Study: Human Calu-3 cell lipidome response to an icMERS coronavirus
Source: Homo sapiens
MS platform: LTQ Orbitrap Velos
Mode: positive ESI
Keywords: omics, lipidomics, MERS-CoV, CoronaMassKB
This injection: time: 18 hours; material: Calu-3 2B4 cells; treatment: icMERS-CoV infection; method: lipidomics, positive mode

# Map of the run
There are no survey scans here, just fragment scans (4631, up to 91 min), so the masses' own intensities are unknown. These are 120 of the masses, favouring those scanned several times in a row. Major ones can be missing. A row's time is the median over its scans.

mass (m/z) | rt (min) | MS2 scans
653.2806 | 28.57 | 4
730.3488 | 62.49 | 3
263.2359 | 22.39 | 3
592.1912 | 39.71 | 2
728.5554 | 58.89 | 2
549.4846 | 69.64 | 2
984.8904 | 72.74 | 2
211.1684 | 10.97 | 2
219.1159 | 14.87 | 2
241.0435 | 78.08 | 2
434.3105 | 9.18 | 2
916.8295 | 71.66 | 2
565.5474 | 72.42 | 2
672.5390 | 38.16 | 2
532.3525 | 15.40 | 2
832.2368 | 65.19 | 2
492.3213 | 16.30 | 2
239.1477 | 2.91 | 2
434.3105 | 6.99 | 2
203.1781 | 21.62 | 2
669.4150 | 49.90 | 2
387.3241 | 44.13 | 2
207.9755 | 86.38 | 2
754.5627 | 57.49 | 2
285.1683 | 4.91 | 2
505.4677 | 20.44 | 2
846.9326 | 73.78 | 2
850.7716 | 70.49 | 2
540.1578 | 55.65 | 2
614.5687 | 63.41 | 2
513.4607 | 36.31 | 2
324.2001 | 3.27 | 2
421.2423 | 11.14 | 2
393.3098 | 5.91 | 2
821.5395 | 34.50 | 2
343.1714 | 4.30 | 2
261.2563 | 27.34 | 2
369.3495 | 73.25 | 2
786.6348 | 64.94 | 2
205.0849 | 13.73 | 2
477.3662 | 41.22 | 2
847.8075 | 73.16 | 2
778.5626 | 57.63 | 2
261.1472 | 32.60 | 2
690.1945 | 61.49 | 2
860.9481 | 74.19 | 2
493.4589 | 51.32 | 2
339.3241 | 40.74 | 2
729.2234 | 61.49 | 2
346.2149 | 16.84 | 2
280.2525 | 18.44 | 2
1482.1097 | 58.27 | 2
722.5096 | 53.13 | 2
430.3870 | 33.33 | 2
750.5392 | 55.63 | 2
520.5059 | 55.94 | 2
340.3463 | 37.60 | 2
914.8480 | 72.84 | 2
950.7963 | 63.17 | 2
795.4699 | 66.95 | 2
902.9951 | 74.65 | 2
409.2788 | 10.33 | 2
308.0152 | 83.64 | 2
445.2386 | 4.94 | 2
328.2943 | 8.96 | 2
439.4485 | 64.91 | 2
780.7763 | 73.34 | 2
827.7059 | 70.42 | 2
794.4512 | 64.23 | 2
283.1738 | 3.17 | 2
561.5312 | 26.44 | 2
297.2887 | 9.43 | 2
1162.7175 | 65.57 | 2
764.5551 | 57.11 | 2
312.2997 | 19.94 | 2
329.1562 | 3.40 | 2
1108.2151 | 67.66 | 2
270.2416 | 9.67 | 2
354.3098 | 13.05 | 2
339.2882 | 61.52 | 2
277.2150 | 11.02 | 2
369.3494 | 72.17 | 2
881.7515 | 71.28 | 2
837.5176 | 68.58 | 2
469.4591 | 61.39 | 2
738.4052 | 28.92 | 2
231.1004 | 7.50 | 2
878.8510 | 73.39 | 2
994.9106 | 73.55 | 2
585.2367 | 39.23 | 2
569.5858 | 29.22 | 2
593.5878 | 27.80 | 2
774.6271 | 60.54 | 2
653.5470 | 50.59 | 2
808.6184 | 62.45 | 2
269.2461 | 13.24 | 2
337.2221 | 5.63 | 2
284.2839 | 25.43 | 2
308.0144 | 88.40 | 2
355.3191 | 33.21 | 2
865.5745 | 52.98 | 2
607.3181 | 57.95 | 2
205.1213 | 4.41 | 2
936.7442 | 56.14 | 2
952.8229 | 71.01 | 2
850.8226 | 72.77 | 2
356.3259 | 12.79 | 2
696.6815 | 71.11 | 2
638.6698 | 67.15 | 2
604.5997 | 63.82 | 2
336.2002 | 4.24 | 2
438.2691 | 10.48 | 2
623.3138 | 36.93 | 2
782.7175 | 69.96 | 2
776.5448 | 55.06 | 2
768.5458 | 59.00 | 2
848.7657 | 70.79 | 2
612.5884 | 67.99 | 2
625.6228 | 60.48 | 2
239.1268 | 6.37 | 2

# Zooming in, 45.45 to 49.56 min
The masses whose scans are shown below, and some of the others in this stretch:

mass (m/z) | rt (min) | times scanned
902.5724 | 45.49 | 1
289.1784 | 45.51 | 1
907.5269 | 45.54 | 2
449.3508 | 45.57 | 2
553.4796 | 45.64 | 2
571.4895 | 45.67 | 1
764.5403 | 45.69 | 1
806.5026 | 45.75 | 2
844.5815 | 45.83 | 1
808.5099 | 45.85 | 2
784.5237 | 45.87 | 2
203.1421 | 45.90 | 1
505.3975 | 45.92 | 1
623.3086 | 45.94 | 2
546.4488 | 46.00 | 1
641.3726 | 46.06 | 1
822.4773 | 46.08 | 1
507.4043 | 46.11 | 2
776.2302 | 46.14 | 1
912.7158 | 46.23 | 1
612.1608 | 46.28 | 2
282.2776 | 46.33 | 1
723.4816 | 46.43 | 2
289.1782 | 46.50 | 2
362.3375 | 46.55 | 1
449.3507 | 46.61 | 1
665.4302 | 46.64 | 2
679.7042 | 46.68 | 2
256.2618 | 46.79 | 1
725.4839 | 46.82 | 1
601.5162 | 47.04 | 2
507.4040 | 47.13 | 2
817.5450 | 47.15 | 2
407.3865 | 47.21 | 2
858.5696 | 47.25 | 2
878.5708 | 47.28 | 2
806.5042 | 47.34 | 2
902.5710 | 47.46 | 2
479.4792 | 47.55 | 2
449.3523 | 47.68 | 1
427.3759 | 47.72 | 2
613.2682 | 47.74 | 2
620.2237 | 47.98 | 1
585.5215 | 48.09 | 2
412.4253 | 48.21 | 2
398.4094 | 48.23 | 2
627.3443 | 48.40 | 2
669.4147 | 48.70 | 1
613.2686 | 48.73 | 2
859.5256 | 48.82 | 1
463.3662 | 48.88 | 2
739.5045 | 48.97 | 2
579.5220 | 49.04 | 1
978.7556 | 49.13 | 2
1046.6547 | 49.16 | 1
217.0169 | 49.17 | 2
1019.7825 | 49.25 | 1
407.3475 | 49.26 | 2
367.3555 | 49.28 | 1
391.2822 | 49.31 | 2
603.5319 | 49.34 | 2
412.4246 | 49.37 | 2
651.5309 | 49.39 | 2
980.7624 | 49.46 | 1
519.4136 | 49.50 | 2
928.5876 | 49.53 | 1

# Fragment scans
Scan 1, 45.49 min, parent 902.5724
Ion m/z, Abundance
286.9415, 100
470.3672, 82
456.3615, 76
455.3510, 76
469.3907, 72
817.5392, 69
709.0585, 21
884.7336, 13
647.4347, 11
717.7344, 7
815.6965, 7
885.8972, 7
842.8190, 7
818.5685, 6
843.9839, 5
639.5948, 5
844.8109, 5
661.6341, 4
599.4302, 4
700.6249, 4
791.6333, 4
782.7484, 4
Best ion formula, uncertain: C47H85NO13P+. Another ion of the same compound would help confirm this.
Assigned peaks: m/z 456.3615 C33H46N+; m/z 469.3907 C31H51NO2+•

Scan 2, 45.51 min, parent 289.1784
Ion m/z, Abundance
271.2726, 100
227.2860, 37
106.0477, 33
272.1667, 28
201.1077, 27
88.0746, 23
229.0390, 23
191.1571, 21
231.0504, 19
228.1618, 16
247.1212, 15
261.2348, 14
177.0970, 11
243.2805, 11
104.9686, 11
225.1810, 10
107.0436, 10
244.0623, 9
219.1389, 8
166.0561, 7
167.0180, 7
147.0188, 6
Best ion formula, uncertain: C18H25O3+. A better scan would help confirm this. Some main peaks are unassigned, so the spectrum may be mixed.

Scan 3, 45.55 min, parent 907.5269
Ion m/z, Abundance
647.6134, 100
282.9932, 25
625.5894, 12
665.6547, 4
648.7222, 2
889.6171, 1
Likely the lipid PI 38:5 (C47H81O13P, [M+Na]+). Another ion of the same compound would help confirm this.

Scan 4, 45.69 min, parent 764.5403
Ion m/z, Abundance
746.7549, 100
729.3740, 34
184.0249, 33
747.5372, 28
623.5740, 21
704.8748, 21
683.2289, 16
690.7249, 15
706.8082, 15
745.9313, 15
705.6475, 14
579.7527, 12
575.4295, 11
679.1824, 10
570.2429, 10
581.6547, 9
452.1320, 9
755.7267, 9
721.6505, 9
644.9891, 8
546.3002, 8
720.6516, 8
Best ion formula, uncertain: C40H79NO10P+. Some main peaks are unassigned, so the spectrum may be mixed.

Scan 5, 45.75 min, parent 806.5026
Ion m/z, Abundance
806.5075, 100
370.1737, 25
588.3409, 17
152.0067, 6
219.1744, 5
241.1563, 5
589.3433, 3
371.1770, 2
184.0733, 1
[M+Na]+ of C48H69N3O6; a weak lead is CC(C)Cc1cc(Cn2c(=O)n(Cc3cc(CC(C)C)c(O)c(C(C)(C)C)c3)c(=O)n(Cc3cc(CC(C)C)c(O)c(C(C)(C)C)c3)c2=O)cc(C(C)(C)C)c1O or something close to it. Class: Benzene and substituted derivatives.
Assigned peaks: m/z 152.0067 C3H3N3NaO3+; m/z 219.1744 C15H23O+; m/z 241.1563 C15H22NaO+; m/z 370.1737 C18H25N3NaO4+; m/z 806.5075 precursor

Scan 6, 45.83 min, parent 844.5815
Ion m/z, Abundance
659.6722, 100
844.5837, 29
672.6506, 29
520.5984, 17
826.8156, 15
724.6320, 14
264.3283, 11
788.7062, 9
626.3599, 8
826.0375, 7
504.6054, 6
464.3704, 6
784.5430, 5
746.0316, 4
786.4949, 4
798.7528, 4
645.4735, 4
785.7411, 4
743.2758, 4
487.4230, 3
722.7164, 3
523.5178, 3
Best ion formula, uncertain: C49H83NO8P+. A better scan would help confirm this. Some main peaks are unassigned, so the spectrum may be mixed.

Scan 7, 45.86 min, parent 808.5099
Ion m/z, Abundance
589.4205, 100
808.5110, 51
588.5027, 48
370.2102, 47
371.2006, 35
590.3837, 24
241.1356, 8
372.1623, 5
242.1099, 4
Tentatively Irganox 3114, CC(C)(C)c1cc(Cn2c(=O)n(Cc3cc(C(C)(C)C)c(O)c(C(C)(C)C)c3)c(=O)n(Cc3cc(C(C)(C)C)c(O)c(C(C)(C)C)c3)c2=O)cc(C(C)(C)C)c1O (C48H69N3O6, [M+Na]+). What was isolated is the M+2 isotope of that ion.

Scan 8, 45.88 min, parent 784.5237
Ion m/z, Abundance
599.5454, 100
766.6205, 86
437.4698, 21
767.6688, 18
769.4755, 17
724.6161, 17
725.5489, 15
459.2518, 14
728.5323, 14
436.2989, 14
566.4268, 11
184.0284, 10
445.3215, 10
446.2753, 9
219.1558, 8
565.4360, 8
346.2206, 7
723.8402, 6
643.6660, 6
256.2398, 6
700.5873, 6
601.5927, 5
Best ion formula, uncertain: C48H70N3O6+. Another ion of the same compound would help confirm this.

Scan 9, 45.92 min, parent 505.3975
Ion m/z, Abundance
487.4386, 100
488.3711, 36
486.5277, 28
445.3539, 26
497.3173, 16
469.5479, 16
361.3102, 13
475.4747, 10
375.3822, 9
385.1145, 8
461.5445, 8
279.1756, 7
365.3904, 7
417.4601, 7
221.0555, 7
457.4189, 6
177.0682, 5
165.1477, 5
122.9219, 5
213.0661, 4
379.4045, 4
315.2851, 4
Best ion formula, uncertain: C30H53N2O4+.

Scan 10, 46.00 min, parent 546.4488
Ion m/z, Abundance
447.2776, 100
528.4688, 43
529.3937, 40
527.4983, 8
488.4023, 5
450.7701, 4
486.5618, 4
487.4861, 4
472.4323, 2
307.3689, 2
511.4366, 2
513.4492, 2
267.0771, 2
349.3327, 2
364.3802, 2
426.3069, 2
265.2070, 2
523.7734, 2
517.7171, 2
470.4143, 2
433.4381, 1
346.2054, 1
Best ion formula, uncertain: C34H60NO4+. A better scan would help confirm this. Some main peaks are unassigned, so the spectrum may be mixed.

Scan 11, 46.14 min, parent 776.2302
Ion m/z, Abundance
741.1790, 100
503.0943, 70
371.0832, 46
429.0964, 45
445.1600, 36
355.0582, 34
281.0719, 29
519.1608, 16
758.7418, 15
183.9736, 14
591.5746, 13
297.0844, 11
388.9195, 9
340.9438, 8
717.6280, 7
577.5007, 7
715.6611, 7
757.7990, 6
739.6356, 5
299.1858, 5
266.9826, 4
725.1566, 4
Reads as siloxane background ion. A better scan would help confirm this.

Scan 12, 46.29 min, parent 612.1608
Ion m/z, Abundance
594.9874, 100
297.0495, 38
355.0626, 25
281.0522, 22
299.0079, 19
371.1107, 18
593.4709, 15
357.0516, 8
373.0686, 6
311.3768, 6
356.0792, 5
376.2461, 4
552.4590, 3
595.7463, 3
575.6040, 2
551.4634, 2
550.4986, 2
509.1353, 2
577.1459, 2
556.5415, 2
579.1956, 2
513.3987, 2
Reads as siloxane background ion. A better scan would help confirm this.

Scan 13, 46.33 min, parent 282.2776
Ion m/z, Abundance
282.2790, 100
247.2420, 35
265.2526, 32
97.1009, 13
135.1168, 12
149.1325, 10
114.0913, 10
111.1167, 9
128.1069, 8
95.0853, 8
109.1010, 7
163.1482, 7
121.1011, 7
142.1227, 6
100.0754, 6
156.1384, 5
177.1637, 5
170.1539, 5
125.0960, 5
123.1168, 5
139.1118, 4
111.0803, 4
Tentatively the lipid FA 18:1 amide (C18H35NO, [M+H]+).
Assigned peaks: m/z 95.0853 C7H11+ (loss of C11H25NO); m/z 97.1009 C7H13+ (loss of C11H23NO); m/z 100.0754 C5H10NO+ (loss of C13H26); m/z 109.1010 C8H13+ (loss of C10H23NO); m/z 111.0803 C7H11O+ (loss of C11H25N); m/z 111.1167 C8H15+ (loss of C10H21NO); m/z 114.0913 C6H12NO+ (loss of C12H24); m/z 121.1011 C9H13+; m/z 123.1168 C9H15+ (loss of C9H21NO); m/z 125.0960 C8H13O+ (loss of C10H23N); m/z 128.1069 C7H14NO+ (loss of C11H22); m/z 135.1168 C10H15+; m/z 139.1118 C9H15O+ (loss of C9H21N); m/z 142.1227 C8H16NO+ (loss of C10H20); m/z 149.1325 C11H17+; m/z 156.1384 C9H18NO+ (loss of C9H18); m/z 170.1539 C10H20NO+ (loss of C8H16); m/z 247.2420 C18H31+ (loss of H2O + NH3); m/z 265.2526 C18H33O+ (loss of NH3); m/z 282.2790 precursor

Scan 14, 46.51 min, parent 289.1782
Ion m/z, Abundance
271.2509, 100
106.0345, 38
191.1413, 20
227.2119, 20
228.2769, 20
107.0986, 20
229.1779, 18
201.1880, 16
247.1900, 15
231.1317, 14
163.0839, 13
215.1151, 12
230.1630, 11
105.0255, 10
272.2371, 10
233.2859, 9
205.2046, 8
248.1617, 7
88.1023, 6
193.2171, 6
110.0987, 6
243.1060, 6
Ion formula C18H25O3+; adduct and structure open. A better scan would help confirm this. Some main peaks are unassigned, so the spectrum may be mixed.

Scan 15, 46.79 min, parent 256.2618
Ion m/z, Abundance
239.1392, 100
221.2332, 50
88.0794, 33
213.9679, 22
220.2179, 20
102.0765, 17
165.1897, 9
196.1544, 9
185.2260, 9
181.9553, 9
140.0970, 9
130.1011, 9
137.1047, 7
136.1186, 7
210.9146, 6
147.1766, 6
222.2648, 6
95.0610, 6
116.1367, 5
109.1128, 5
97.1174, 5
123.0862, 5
Best ion formula, uncertain: C16H34NO+. A better scan would help confirm this. Some main peaks are unassigned, so the spectrum may be mixed.

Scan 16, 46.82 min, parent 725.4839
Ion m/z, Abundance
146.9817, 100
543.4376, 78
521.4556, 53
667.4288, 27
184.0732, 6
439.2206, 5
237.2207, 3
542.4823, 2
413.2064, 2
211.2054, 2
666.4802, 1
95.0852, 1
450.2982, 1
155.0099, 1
Candidate ion formulas, none certain: C42H71NaO6P+ 0.11. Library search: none.

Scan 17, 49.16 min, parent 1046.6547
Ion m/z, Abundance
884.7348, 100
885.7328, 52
Best ion formula, uncertain: C52H97NNaO18+. Another ion of the same compound would help confirm this.

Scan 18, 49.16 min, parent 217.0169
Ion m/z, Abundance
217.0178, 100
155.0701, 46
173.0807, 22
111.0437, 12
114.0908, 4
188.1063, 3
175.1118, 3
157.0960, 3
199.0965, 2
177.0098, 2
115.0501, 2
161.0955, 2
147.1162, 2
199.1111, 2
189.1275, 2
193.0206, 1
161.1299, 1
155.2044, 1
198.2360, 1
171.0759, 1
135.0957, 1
Small ions: 111.0437 C6H7O2+. Formula: undetermined. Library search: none.

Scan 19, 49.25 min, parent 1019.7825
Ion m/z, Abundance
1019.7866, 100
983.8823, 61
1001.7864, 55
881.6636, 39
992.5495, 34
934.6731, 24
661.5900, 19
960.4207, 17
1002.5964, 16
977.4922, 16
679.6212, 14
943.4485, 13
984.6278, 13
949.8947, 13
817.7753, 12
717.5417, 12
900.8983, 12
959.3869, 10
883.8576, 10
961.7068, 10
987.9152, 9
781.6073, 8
Best ion formula, uncertain: C59H107N2O11+. Another ion of the same compound would help confirm this.

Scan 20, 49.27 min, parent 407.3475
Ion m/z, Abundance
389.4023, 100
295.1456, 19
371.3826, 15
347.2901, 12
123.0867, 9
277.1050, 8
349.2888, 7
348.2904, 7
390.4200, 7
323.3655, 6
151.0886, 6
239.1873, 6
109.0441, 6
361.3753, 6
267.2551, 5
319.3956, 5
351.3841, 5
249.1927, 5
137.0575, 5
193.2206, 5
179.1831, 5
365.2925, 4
Best ion formula, uncertain: C24H48NaO3+. A better scan would help confirm this.

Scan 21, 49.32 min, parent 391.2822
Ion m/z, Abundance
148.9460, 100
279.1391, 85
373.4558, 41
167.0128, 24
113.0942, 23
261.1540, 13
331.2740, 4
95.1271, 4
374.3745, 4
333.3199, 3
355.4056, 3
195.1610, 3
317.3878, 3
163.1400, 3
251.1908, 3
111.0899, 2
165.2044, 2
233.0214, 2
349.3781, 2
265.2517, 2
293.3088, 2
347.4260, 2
Best ion formula, uncertain: C24H39O4+. Some main peaks are unassigned, so the spectrum may be mixed.

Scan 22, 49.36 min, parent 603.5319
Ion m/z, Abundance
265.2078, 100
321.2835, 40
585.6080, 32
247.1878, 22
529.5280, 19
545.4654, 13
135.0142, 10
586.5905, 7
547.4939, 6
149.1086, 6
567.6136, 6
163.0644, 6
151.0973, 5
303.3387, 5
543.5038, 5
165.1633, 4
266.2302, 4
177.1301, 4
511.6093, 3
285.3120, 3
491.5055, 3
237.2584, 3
Best ion formula, uncertain: C39H71O4+. Some main peaks are unassigned, so the spectrum may be mixed.

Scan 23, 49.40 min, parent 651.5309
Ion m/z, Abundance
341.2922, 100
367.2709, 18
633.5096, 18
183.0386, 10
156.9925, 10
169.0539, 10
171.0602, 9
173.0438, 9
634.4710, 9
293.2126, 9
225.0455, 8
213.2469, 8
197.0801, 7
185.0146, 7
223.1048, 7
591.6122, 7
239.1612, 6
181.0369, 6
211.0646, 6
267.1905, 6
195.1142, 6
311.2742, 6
Ion formula C43H71O4+; adduct and structure open. A better scan would help confirm this. Some main peaks are unassigned, so the spectrum may be mixed.

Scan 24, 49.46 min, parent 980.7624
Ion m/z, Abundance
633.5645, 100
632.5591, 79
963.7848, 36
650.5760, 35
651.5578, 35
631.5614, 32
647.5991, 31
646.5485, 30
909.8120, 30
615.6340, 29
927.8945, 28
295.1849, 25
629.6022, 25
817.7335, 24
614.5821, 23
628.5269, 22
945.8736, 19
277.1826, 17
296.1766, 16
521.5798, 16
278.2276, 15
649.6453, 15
Best ion formula, uncertain: C57H104NO11+. What was isolated is the M+2 isotope of that ion.

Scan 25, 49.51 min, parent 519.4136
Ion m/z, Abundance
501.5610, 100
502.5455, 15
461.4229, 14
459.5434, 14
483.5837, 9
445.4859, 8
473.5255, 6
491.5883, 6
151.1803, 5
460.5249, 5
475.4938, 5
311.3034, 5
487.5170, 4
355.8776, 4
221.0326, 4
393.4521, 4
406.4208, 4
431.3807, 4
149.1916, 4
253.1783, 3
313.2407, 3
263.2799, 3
Best ion formula, uncertain: C31H55N2O4+. A better scan would help confirm this.

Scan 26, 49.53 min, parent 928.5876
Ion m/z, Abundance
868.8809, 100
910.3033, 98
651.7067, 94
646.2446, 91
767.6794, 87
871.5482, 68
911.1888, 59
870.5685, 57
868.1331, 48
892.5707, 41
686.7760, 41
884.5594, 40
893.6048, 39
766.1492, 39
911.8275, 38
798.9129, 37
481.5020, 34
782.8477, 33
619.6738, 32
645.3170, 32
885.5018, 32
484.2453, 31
Best ion formula, uncertain: C49H87NO13P+. A better scan would help confirm this. Some main peaks are unassigned, so the spectrum may be mixed.

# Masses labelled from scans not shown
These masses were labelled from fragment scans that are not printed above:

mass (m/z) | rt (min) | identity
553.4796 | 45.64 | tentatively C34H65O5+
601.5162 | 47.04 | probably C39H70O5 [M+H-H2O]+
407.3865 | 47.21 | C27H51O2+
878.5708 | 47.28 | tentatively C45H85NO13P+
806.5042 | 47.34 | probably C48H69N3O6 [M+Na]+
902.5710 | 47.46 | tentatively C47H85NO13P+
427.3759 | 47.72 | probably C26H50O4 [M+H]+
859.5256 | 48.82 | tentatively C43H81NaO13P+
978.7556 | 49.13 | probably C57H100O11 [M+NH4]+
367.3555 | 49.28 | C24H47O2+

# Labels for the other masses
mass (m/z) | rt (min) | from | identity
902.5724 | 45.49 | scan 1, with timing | probably [M+NH4]+ of the molecule that gives 907.5269 (likely PI 38:5)
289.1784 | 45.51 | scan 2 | tentatively C18H25O3+ (the spectrum may be mixed)
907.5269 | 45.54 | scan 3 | likely PI 38:5, C47H81O13P [M+Na]+
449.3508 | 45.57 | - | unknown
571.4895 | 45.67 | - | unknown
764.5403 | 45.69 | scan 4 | tentatively C40H79NO10P+ (the spectrum may be mixed)
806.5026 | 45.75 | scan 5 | tentatively CC(C)Cc1cc(Cn2c(=O)n(Cc3cc(CC(C)C)c(O)c(C(C)(C)C)c3)c(=O)n(Cc3cc(CC(C)C)c(O)c(C(C)(C)C)c3)c2=O)cc(C(C)(C)C)c1O or an isomer, C48H69N3O6 [M+Na]+, usually a lab contaminant
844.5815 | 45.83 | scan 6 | tentatively C49H83NO8P+ (the spectrum may be mixed)
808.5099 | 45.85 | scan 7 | perhaps an isotope peak of C48H69N3NaO6+
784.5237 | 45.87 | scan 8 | tentatively C48H70N3O6+
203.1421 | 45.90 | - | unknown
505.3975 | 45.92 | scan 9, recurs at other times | tentatively C30H53N2O4+ (perhaps background, or a peak's tail)
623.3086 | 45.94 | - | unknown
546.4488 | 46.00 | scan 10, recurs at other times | tentatively C34H60NO4+ (the spectrum may be mixed) (perhaps background, or a peak's tail)
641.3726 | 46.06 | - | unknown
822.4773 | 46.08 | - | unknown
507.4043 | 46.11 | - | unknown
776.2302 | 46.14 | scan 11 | probably a siloxane background ion
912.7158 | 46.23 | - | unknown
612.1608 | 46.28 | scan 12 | probably a siloxane background ion
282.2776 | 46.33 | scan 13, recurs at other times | tentatively FA 18:1 amide, C18H35NO [M+H]+, usually a lab contaminant (perhaps background, or a peak's tail)
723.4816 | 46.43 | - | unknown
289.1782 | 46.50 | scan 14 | probably C18H25O3+ (the spectrum may be mixed)
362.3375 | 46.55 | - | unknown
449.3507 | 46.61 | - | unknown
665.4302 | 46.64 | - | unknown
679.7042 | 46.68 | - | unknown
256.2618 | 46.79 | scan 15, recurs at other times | tentatively C16H34NO+ (the spectrum may be mixed) (perhaps background, or a peak's tail)
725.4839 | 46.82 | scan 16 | unknown
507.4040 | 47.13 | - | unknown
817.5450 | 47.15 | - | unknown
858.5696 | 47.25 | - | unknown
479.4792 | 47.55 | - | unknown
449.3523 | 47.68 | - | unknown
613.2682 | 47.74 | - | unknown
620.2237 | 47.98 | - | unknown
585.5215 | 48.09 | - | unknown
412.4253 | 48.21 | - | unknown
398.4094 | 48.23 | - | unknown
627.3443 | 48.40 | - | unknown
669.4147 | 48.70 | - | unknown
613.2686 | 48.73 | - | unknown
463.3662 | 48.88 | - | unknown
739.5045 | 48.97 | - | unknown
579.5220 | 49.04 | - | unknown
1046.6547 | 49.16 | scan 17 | tentatively C52H97NNaO18+
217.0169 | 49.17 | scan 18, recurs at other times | unknown (perhaps background, or a peak's tail)
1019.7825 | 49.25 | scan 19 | tentatively C59H107N2O11+
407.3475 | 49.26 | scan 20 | tentatively C24H48NaO3+
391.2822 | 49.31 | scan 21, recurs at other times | tentatively C24H39O4+ (the spectrum may be mixed) (perhaps background, or a peak's tail)
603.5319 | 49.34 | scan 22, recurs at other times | tentatively C39H71O4+ (the spectrum may be mixed) (perhaps background, or a peak's tail)
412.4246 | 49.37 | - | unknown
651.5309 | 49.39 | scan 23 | probably C43H71O4+ (the spectrum may be mixed)
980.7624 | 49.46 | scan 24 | perhaps an isotope peak of C57H104NO11+
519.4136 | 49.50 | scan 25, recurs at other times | tentatively C31H55N2O4+ (perhaps background, or a peak's tail)
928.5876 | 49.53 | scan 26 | tentatively C49H87NO13P+ (the spectrum may be mixed)

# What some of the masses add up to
- At 45.54 min, 2 masses probably come from one molecule, likely PI 38:5 (C47H81O13P): 907.5269 [M+Na]+ and 902.5724 [M+NH4]+.